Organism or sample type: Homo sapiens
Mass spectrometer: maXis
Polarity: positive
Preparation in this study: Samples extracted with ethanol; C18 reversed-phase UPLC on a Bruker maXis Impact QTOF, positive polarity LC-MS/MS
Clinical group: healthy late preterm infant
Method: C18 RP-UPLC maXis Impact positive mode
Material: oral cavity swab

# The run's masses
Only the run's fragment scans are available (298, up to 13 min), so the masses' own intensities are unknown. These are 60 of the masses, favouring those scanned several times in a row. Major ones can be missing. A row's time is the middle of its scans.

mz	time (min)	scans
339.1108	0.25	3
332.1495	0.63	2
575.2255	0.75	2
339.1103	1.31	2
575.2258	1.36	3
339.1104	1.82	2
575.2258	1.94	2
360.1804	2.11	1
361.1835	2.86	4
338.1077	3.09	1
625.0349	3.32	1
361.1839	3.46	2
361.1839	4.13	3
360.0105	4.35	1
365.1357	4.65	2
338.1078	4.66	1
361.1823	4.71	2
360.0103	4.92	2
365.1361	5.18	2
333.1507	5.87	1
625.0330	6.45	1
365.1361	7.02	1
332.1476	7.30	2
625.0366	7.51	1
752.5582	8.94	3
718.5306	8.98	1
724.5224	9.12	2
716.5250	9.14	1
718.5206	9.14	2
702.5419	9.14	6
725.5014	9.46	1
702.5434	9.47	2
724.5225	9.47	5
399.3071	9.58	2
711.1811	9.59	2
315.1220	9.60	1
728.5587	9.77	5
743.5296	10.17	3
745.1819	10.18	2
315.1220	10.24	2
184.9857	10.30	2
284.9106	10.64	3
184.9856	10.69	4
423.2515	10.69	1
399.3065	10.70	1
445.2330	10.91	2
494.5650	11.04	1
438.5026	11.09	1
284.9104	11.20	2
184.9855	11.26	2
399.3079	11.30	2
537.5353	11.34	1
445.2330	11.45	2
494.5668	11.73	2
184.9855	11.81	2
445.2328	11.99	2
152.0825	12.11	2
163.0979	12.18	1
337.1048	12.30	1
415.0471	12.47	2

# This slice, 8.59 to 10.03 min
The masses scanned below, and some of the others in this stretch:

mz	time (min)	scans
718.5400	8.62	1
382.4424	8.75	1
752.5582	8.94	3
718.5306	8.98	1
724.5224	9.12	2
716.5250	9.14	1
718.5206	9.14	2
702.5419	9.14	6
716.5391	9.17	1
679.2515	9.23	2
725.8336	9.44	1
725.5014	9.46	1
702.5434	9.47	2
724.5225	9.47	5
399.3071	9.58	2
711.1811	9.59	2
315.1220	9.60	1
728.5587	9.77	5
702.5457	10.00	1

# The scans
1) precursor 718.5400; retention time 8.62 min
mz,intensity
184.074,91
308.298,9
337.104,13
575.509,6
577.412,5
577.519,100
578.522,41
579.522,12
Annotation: Composition C39H77NO8P+; not identified further. Likely class: Glycerophospholipids.
Peak formulas, by exact mass:
- 184.074 C5H15NO4P+
- 308.298 C20H38NO+
- 575.509 C37H67O4+
- 577.519 C37H69O4+

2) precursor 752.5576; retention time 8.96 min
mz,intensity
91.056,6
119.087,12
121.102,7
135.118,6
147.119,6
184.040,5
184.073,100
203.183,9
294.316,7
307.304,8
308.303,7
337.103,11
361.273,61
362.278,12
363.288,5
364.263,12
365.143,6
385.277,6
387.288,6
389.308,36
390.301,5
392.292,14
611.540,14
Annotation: Composition C43H79NO7P+; not identified further. Likely class: Glycerophospholipids.
Peak formulas, by exact mass:
- 91.056 C7H7+
- 119.087 C9H11+
- 121.102 C9H13+
- 135.118 C10H15+
- 147.119 C11H15+
- 184.040 C11H6NO2+
- 184.073 C5H15NO4P+
- 294.316 C20H40N+
- 361.273 C23H37O3+
- 363.288 C23H39O3+
- 385.277 C25H37O3+
- 387.288 C25H39O3+
- 390.301 C24H40NO3+
- 611.540 C41H71O3+

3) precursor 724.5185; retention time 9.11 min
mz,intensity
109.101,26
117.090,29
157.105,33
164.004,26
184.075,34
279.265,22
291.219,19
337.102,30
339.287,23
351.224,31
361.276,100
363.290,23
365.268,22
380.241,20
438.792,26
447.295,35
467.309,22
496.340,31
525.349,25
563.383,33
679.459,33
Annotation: Tentative composition C39H76NNaO7P+. Another ion of the same compound would help confirm this.
Peak formulas, by exact mass:
- 109.101 C8H13+
- 117.090 C6H13O2+
- 279.265 C17H36NaO+
- 467.309 C23H48O7P+
- 496.340 C24H51NO7P+
- 563.383 C31H57NaO5P+

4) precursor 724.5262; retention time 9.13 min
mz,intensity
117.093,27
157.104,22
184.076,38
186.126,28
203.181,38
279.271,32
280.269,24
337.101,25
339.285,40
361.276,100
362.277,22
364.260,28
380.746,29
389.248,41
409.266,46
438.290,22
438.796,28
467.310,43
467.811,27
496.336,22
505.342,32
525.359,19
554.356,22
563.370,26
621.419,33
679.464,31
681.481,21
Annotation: Likely the lipid PE O-34:2 (C39H76NO7P, [M+Na]+). Another ion of the same compound would help confirm this.
Peak formulas, by exact mass:
- 117.093 C6H13O2+
- 184.076 C12H10NO+
- 203.181 C15H23+
- 279.271 C19H35O+
- 467.310 C23H48O7P+
- 496.336 C24H51NO7P+
- 505.342 C28H51NaO4P+
- 554.356 C28H54NNaO6P+
- 679.464 C37H69NaO7P+
- 681.481 C37H71NaO7P+

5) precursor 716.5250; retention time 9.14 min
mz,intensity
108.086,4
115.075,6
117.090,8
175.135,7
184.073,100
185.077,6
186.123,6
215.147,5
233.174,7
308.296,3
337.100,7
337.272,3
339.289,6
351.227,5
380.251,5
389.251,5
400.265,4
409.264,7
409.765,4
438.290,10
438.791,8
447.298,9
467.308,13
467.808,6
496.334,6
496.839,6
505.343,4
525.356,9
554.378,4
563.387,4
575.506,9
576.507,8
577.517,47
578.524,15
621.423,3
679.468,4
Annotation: Composition C39H75NO8P+; not identified further. Likely class: Glycerophospholipids.
Peak formulas, by exact mass:
- 115.075 C6H11O2+
- 117.090 C6H13O2+
- 175.135 C9H19O3+
- 184.073 C5H15NO4P+
- 233.174 C12H25O4+
- 339.289 C21H39O3+
- 525.356 C26H54O8P+
- 575.506 C37H67O4+
- 576.507 C33H71NO4P+

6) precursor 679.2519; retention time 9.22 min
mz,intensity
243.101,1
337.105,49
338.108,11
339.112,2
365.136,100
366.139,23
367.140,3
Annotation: Formula candidates: C40H39O10+ 0.14. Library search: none.

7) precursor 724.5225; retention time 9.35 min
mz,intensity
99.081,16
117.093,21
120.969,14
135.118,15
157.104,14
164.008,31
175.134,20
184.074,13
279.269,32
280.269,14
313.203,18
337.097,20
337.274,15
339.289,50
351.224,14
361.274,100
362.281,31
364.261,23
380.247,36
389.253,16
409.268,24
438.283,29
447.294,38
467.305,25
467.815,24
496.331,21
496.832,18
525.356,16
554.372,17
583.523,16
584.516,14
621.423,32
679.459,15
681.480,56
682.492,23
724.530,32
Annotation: Tentatively the lipid PE O-36:5 (C41H74NO7P, [M+H]+). A better scan would help confirm this.
Peak formulas, by exact mass:
- 99.081 C6H11O+
- 117.093 C6H13O2+
- 120.969 C2H2O4P+
- 135.118 C10H15+
- 175.134 C9H19O3+
- 184.074 C5H15NO4P+
- 279.269 C19H35O+
- 337.274 C21H37O3+
- 339.289 C21H39O3+
- 361.274 C23H37O3+
- 409.268 C20H42O6P+
- 583.523 C36H72O3P+
- 584.516 C35H71NO3P+
- 621.423 C36H62O6P+
- 681.480 C39H70O7P+
- 724.530 C41H75NO7P+ (precursor)

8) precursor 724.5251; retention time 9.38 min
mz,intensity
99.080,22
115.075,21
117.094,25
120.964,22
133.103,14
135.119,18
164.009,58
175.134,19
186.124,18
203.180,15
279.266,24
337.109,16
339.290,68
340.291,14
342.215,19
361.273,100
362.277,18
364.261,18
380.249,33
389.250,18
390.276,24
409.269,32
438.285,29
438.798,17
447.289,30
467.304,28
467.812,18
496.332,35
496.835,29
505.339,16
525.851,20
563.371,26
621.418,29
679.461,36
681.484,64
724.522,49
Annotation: Likely formula C41H74NO7P ([M+H]+, ion C41H75NO7P+). Likely class: Glycerophospholipids. A better scan would help confirm this.
Peak formulas, by exact mass:
- 99.080 C6H11O+
- 115.075 C6H11O2+
- 133.103 C10H13+
- 175.134 C9H19O3+
- 203.180 C15H23+
- 279.266 C19H35O+
- 339.290 C21H39O3+
- 361.273 C23H37O3+
- 409.269 C20H42O6P+
- 447.289 C23H44O6P+
- 681.484 C39H70O7P+
- 724.522 C41H75NO7P+ (precursor)

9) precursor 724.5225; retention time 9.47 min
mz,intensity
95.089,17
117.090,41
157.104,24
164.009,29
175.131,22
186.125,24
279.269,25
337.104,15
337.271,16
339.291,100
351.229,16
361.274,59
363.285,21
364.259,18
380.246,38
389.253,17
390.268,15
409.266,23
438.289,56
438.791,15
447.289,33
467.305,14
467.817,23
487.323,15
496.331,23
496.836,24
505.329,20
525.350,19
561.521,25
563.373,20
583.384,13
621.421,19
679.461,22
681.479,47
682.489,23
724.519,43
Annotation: Tentative composition C41H75NO7P+. A better scan would help confirm this.
Peak formulas, by exact mass:
- 117.090 C6H13O2+
- 164.009 C4H7NO4P+
- 279.269 C19H35O+
- 337.271 C21H37O3+
- 339.291 C21H39O3+
- 361.274 C23H37O3+
- 364.259 C18H39NO4P+
- 447.289 C23H44O6P+
- 487.323 C26H48O6P+
- 505.329 C26H50O7P+
- 583.384 C32H56O7P+
- 681.479 C39H70O7P+
- 682.489 C38H69NO7P+

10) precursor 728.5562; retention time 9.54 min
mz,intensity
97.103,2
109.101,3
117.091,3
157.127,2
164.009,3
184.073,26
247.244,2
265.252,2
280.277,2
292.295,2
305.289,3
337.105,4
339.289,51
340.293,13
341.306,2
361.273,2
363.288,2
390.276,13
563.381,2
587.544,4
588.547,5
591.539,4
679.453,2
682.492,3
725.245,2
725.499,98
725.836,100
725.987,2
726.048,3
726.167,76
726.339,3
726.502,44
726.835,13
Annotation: Tentative composition C41H79NO7P+. Much of the strong signal is not assigned to this ion.

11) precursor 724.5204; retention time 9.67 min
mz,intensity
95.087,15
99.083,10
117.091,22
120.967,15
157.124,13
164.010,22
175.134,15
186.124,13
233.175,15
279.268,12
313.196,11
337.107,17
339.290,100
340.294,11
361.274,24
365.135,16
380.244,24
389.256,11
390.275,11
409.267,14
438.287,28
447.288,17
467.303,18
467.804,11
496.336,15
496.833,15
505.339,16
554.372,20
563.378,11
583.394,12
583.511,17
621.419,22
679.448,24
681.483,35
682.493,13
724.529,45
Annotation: Tentative composition C41H75NO7P+. A better scan would help confirm this.
Peak formulas, by exact mass:
- 95.087 C7H11+
- 117.091 C6H13O2+
- 157.124 C9H17O2+
- 164.010 C4H7NO4P+
- 175.134 C9H19O3+
- 233.175 C12H25O4+
- 279.268 C19H35O+
- 339.290 C21H39O3+
- 361.274 C23H37O3+
- 447.288 C23H44O6P+
- 496.336 C24H51NO7P+
- 583.511 C39H67O3+
- 681.483 C39H70O7P+
- 724.529 C41H75NO7P+ (precursor)

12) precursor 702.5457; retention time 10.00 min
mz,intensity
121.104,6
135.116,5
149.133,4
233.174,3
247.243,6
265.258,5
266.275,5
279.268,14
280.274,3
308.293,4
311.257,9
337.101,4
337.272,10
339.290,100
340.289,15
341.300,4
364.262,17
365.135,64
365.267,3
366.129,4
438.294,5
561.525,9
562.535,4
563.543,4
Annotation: Likely formula C39H76NO7P ([M+H]+, ion C39H77NO7P+). Likely class: Glycerophospholipids.
Peak formulas, by exact mass:
- 135.116 C10H15+
- 149.133 C11H17+
- 247.243 C18H31+
- 279.268 C19H35O+
- 311.257 C19H35O3+
- 337.272 C21H37O3+
- 339.290 C21H39O3+
- 438.294 C21H45NO6P+
- 561.525 C37H69O3+
- 562.535 C33H73NO3P+

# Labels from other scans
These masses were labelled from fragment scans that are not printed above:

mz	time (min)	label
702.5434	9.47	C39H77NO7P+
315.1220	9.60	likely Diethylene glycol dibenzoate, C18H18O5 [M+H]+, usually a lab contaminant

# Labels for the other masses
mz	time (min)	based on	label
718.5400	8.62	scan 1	C39H77NO8P+
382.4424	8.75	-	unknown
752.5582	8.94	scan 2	C43H79NO7P+
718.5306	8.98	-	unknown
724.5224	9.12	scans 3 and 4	likely PE O-34:2, C39H76NO7P [M+Na]+
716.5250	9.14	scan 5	C39H75NO8P+
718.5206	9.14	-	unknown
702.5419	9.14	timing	probably [M+H]+ of the molecule that gives 724.5224 (likely PE O-34:2)
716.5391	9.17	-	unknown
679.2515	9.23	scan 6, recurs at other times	unknown (perhaps background, or a peak's tail)
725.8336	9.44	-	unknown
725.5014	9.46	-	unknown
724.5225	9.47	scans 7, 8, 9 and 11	tentatively PE O-36:5, C41H74NO7P [M+H]+
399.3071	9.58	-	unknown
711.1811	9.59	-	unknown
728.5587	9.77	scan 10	tentatively C41H79NO7P+ (the spectrum may be mixed)
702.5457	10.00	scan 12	probably C39H76NO7P [M+H]+

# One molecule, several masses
- At 9.12 min, 2 masses probably come from one molecule, likely PE O-34:2 (C39H76NO7P): 724.5224 [M+Na]+ and 702.5419 [M+H]+.